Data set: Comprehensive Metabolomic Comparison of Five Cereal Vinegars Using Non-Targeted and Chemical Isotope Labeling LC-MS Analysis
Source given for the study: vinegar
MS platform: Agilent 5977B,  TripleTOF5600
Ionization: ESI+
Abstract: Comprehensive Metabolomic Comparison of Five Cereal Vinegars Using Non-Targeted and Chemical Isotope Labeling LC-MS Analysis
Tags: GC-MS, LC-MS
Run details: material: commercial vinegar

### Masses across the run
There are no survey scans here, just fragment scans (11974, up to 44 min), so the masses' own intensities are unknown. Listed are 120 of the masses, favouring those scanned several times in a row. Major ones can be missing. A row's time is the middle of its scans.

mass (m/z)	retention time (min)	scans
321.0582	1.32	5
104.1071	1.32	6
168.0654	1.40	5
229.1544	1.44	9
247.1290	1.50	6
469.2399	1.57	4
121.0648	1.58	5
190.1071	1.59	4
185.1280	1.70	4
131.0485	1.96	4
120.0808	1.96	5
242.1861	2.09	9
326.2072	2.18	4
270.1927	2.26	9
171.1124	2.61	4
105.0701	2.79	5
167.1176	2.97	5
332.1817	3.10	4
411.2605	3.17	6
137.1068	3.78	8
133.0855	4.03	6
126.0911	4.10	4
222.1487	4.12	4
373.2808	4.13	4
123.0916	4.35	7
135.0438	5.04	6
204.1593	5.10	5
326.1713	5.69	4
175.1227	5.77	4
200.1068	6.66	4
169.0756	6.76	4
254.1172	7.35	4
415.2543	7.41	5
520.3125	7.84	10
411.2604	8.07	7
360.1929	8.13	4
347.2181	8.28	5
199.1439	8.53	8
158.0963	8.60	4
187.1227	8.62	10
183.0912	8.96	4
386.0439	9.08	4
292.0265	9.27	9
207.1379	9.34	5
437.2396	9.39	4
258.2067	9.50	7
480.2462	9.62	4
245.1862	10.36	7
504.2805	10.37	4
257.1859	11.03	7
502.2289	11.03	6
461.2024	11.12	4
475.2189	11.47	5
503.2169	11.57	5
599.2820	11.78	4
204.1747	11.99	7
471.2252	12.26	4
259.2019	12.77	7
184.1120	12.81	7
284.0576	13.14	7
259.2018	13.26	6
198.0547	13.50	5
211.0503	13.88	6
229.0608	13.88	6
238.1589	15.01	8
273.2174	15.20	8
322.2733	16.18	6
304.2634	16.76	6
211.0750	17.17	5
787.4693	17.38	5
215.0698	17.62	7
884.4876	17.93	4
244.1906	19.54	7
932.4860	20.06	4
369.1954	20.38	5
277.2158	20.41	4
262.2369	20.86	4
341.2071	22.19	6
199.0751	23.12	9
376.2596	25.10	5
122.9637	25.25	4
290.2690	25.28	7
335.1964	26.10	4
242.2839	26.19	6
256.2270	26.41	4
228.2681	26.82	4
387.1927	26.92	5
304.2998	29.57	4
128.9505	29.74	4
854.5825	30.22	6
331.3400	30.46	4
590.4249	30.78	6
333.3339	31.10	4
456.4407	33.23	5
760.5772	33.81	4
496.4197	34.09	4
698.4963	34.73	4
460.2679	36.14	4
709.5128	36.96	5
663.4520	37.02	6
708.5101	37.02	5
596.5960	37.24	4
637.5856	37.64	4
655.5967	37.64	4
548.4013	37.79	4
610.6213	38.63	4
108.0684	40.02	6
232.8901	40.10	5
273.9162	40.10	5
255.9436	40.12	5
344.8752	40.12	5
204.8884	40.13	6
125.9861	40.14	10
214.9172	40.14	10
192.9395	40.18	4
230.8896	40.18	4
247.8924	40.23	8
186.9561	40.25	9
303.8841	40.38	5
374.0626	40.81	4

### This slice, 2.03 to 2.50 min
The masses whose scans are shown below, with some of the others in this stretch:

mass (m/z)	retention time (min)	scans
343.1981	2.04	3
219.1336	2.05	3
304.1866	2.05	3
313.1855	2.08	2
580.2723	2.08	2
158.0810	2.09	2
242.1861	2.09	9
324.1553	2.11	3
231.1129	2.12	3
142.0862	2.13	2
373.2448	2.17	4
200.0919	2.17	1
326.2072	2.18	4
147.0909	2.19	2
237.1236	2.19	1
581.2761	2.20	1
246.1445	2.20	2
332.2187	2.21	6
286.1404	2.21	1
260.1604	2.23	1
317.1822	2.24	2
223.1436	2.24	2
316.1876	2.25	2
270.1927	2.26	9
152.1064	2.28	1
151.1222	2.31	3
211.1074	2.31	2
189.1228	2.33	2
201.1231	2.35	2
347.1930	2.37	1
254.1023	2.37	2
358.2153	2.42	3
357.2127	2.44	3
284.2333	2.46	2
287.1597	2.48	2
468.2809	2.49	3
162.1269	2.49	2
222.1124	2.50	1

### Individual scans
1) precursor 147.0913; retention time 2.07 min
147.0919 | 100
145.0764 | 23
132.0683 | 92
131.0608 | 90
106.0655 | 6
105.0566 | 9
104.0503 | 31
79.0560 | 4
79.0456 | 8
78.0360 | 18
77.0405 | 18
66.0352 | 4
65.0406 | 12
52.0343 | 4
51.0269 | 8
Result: Likely formula C9H10N2 ([M+H]+, ion C9H11N2+). (p = 0.99).
Ranked candidates for C9H10N2 [M+H]+: 0.08 1-ethylpyrrolo[1,2-a]pyrazine, CCc1nccn2cccc12 | 0.06 3-ethylpyrrolo[1,2-a]pyrazine, CCc1cn2cccc2cn1 | 0.04 4-ethylpyrrolo[1,2-a]pyrazine, CCc1cncc2cccn12 | 0.82 other
Fragment ions: 104.0503: C7H6N+ | 106.0655: C7H8N+ | 131.0608: C8H7N2+ | 132.0683: C8H8N2+• | 147.0919: precursor

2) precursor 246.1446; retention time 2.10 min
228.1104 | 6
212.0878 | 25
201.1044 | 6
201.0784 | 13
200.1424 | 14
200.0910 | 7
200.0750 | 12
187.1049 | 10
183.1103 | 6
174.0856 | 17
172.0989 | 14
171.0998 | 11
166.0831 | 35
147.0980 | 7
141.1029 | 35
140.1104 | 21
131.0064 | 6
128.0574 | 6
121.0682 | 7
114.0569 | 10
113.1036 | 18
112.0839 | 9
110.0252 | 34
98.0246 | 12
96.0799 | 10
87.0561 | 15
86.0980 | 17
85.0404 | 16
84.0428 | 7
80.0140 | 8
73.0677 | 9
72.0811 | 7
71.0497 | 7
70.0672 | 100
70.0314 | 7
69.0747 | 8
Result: By mass alone: 141.1029 C7H13N2O+, 98.0246 C4H4NO2+, 87.0561 C3H7N2O+, 85.0404 C3H5N2O+, 72.0811 C4H10N+, 71.0497 C4H7O+.

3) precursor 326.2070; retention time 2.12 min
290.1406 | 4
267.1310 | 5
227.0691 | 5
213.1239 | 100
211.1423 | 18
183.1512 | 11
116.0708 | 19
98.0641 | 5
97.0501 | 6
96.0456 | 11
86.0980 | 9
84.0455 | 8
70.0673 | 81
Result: Likely formula C16H27N3O4 ([M+H]+, ion C16H28N3O4+). A better scan would help confirm this. (p = 0.81).
Ranked candidates for C16H27N3O4 [M+H]+: 0.24 Ile-Pro-Pro, CCC(C)C(N)C(=O)N1CCCC1C(=O)N1CCCC1C(=O)O | 0.22 Leu-Pro-Pro, CC(C)CC(N)C(=O)N1CCCC1C(=O)N1CCCC1C(=O)O | 0.03 Pro-Ile-Pro, CCC(C)C(NC(=O)C1CCCN1)C(=O)N1CCCC1C(=O)O | 0.03 Pro-Leu-Pro, CC(C)CC(NC(=O)C1CCCN1)C(=O)N1CCCC1C(=O)O | 0.48 other
Fragment ions: 84.0455: C4H6NO+ | 96.0456: C5H6NO+ | 116.0708: C5H10NO2+ | 213.1239: C10H17N2O3+

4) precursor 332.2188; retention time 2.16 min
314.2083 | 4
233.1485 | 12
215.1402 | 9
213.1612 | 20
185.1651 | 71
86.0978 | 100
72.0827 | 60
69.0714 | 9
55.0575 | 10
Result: The ion is C15H30N3O5+. A better scan would help confirm this.

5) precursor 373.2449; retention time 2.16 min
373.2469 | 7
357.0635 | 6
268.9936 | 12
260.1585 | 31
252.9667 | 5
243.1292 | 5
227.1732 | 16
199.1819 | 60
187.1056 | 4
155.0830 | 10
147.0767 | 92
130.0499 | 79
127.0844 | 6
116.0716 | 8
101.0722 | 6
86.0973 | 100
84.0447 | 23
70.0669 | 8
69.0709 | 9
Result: Tentatively Ile-Ile-Gln, CCC(C)C(N)C(=O)NC(C(=O)NC(CCC(N)=O)C(=O)O)C(C)CC or a related isomer (C17H32N4O5, [M+H]+). (p = 0.52).
Ranked candidates for C17H32N4O5 [M+H]+: 0.11 Ile-Ile-Gln, CCC(C)C(N)C(=O)NC(C(=O)NC(CCC(N)=O)C(=O)O)C(C)CC | 0.04 Ile-Leu-Gln, CCC(C)C(N)C(=O)NC(CC(C)C)C(=O)NC(CCC(N)=O)C(=O)O | 0.03 Leu-Leu-Gln, CC(C)CC(N)C(=O)NC(CC(C)C)C(=O)NC(CCC(N)=O)C(=O)O | 0.82 other
Fragment ions: 69.0709: C5H9+ | 84.0447: C4H6NO+ | 86.0973: C5H12N+ | 101.0722: C4H9N2O+ | 116.0716: C5H10NO2+ | 130.0499: C5H8NO3+ | 147.0767: C5H11N2O3+ | 199.1819: C11H23N2O+ | 373.2469: precursor

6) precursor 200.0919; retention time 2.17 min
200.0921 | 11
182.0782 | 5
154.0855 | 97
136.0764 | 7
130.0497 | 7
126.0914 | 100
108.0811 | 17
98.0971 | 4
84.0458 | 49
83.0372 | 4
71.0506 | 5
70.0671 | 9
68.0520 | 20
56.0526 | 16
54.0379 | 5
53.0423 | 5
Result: The ion is C9H14NO4+. (p = 0.99).
Fragment ions: 98.0971: C6H12N+ | 108.0811: C7H10N+ | 126.0914: C7H12NO+ | 130.0497: C5H8NO3+ | 136.0764: C8H10NO+ | 154.0855: C8H12NO2+ | 200.0921: precursor

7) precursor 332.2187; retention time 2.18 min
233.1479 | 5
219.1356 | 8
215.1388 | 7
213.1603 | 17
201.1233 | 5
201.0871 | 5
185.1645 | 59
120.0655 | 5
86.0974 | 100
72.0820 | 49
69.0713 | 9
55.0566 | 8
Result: Likely formula C15H29N3O5 ([M+H]+, ion C15H30N3O5+). (p = 0.96). Class: Polypeptides.
Ranked candidates for C15H29N3O5 [M+H]+: 0.09 Leu-Val-Thr, CC(C)CC(N)C(=O)NC(C(=O)NC(C(=O)O)C(C)O)C(C)C | 0.05 Val-Leu-Thr, CC(C)CC(NC(=O)C(N)C(C)C)C(=O)NC(C(=O)O)C(C)O | 0.04 Ile-Val-Thr, CCC(C)C(N)C(=O)NC(C(=O)NC(C(=O)O)C(C)O)C(C)C | 0.82 other
Fragment ions: 72.0820: C4H10N+ | 86.0974: C5H12N+ | 120.0655: C4H10NO3+ | 185.1645: C10H21N2O+ | 201.0871: C8H13N2O4+ | 201.1233: C9H17N2O3+ | 213.1603: C11H21N2O2+ | 215.1388: C10H19N2O3+ | 219.1356: C9H19N2O4+

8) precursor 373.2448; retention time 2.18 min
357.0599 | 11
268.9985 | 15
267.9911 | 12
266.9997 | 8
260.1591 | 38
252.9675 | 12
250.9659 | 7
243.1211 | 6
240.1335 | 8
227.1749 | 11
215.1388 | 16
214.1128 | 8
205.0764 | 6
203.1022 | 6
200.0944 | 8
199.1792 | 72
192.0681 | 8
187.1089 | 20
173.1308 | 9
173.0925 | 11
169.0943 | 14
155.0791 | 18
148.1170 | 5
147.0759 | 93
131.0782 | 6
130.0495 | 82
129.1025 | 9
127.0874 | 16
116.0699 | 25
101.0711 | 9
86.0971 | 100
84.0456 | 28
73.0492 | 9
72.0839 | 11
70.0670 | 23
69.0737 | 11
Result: Ion formula probably C17H33N4O5+. (p = 0.59).
Ranked candidates for C17H32N4O5 [M+H]+: 0.20 Ile-Ile-Gln, CCC(C)C(N)C(=O)NC(C(=O)NC(CCC(N)=O)C(=O)O)C(C)CC | 0.09 Ile-Leu-Gln, CCC(C)C(N)C(=O)NC(CC(C)C)C(=O)NC(CCC(N)=O)C(=O)O | 0.08 Leu-Leu-Gln, CC(C)CC(N)C(=O)NC(CC(C)C)C(=O)NC(CCC(N)=O)C(=O)O | 0.06 Leu-Ile-Gln, CCC(C)C(NC(=O)C(N)CC(C)C)C(=O)NC(CCC(N)=O)C(=O)O | 0.57 other
Fragment ions: 84.0456: C4H6NO+ | 86.0971: C5H12N+ | 101.0711: C4H9N2O+ | 116.0699: C5H10NO2+ | 127.0874: C6H11N2O+ | 129.1025: C6H13N2O+ | 130.0495: C5H8NO3+ | 147.0759: C5H11N2O3+ | 173.0925: C7H13N2O3+ | 187.1089: C8H15N2O3+ | 203.1022: C8H15N2O4+ | 205.0764: C14H9N2+ | 215.1388: C10H19N2O3+ | 227.1749: C12H23N2O2+ | 240.1335: C11H18N3O3+ | 260.1591: C11H22N3O4+

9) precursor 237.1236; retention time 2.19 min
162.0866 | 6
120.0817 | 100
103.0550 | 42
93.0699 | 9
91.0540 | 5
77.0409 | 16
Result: Likely formula C12H16N2O3 ([M+H]+, ion C12H17N2O3+). (p = 0.94).
Fragment ions: 91.0540: C7H7+ | 93.0699: C7H9+ | 103.0550: C8H7+ | 120.0817: C8H10N+

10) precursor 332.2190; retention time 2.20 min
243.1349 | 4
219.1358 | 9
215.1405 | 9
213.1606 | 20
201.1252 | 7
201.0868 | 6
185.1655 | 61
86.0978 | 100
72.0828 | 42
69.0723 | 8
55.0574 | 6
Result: Likely formula C15H29N3O5 ([M+H]+, ion C15H30N3O5+).

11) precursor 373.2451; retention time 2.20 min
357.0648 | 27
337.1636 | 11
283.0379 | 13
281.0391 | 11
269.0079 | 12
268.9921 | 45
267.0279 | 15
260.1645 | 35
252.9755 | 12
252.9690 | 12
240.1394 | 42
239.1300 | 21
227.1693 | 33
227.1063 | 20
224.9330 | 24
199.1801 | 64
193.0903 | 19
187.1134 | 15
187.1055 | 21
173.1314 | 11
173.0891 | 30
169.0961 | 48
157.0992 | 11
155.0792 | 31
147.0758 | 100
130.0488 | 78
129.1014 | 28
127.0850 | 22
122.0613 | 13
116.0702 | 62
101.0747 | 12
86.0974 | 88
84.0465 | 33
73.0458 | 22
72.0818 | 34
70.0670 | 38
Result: Tentatively Ile-Ile-Gln, CCC(C)C(N)C(=O)NC(C(=O)NC(CCC(N)=O)C(=O)O)C(C)CC or a related isomer (C17H32N4O5, [M+H]+). A better scan would help confirm this. (p = 0.51).
Ranked candidates for C17H32N4O5 [M+H]+: 0.11 Ile-Ile-Gln, CCC(C)C(N)C(=O)NC(C(=O)NC(CCC(N)=O)C(=O)O)C(C)CC | 0.03 Ile-Leu-Gln, CCC(C)C(N)C(=O)NC(CC(C)C)C(=O)NC(CCC(N)=O)C(=O)O | 0.03 Leu-Leu-Gln, CC(C)CC(N)C(=O)NC(CC(C)C)C(=O)NC(CCC(N)=O)C(=O)O | 0.83 other
Fragment ions: 72.0818: C4H10N+ | 86.0974: C5H12N+ | 116.0702: C5H10NO2+ | 122.0613: C7H8NO+ | 129.1014: C6H13N2O+ | 147.0758: C5H11N2O3+ | 193.0903: C14H11N+• | 199.1801: C11H23N2O+ | 239.1300: C16H17NO+• | 240.1394: C16H18NO+ | 260.1645: C16H22NO2+

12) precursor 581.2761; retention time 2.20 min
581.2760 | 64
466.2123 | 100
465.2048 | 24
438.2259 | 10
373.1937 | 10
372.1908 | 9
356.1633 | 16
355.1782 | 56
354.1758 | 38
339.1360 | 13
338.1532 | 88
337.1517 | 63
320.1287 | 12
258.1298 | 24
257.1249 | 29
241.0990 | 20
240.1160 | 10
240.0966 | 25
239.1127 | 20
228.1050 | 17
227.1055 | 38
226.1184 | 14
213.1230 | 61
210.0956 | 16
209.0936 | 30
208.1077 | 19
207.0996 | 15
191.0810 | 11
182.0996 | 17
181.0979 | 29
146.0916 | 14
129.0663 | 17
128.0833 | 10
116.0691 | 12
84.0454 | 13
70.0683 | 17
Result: Likely formula C25H37N7O9 ([M+H]+, ion C25H38N7O9+). The selected precursor is its M+1 isotope peak. (p = 0.85)

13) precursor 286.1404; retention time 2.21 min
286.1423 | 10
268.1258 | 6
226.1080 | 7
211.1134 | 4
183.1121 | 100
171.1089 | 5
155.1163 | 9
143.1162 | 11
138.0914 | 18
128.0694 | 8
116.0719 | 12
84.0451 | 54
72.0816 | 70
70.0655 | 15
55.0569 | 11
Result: The ion is C12H20N3O5+. (p = 1.00).
Ranked candidates: 0.07 Glu-Val-Gly, CC(C)C(NC(=O)C(N)CCC(=O)O)C(=O)NCC(=O)O as [M+H-H2O]+ | 0.04 CC(C)C(NC(=O)C1CCC(=O)N1)C(=O)NCC(=O)O as [M+H]+ (in silico) | 0.89 other
Fragment ions: 70.0655: C4H8N+ | 72.0816: C4H10N+ | 84.0451: C4H6NO+ | 116.0719: C5H10NO2+ | 138.0914: C8H12NO+ | 183.1121: C9H15N2O2+ | 226.1080: C11H16NO4+ | 286.1423: precursor

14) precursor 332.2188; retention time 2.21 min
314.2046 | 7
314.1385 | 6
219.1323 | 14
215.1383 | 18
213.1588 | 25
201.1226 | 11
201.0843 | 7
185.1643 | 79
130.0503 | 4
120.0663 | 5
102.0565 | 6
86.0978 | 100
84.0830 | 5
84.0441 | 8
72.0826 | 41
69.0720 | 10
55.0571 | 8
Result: Ion formula probably C15H30N3O5+. A better scan would help confirm this.

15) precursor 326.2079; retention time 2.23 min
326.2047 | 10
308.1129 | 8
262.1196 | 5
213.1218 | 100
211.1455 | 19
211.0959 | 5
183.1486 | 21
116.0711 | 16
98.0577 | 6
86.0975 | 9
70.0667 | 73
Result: By mass alone: 116.0711 C5H10NO2+, 86.0975 C5H12N+.

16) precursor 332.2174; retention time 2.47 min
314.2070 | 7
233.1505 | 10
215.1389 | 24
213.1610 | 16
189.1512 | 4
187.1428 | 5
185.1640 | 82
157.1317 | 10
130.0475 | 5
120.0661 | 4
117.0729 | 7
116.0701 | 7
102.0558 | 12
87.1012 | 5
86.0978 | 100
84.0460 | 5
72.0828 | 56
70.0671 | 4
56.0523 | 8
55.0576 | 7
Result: The ion is C15H30N3O5+. A better scan would help confirm this.

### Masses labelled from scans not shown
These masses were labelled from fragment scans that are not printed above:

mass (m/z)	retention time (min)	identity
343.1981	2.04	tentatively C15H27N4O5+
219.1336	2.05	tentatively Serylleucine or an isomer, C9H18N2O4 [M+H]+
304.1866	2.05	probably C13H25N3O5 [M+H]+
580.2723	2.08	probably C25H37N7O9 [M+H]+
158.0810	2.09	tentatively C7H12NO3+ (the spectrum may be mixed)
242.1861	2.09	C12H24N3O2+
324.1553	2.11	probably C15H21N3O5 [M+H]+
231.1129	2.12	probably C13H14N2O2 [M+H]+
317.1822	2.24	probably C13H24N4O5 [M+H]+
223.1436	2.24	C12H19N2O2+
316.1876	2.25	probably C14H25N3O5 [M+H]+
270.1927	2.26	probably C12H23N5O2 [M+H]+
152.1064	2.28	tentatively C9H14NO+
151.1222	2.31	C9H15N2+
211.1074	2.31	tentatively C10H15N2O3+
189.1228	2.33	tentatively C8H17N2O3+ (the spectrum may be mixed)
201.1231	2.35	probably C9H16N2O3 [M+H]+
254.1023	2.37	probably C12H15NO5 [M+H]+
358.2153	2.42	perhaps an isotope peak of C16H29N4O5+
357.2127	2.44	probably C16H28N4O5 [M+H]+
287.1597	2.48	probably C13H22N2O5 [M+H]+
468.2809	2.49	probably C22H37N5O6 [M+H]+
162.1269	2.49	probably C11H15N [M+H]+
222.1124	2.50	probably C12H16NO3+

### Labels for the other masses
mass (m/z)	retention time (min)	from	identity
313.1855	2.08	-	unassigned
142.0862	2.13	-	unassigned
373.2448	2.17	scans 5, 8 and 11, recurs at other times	tentatively Ile-Ile-Gln or an isomer, C17H32N4O5 [M+H]+ (perhaps background, or a peak's tail)
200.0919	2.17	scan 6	C9H14NO4+
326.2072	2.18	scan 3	probably C16H27N3O4 [M+H]+
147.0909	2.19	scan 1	probably C9H10N2 [M+H]+
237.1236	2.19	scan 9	probably C12H16N2O3 [M+H]+
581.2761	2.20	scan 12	perhaps an isotope peak of C25H38N7O9+
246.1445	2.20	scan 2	unassigned
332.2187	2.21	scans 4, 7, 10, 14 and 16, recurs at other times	probably C15H29N3O5 [M+H]+ (perhaps background, or a peak's tail)
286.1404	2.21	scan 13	C12H20N3O5+
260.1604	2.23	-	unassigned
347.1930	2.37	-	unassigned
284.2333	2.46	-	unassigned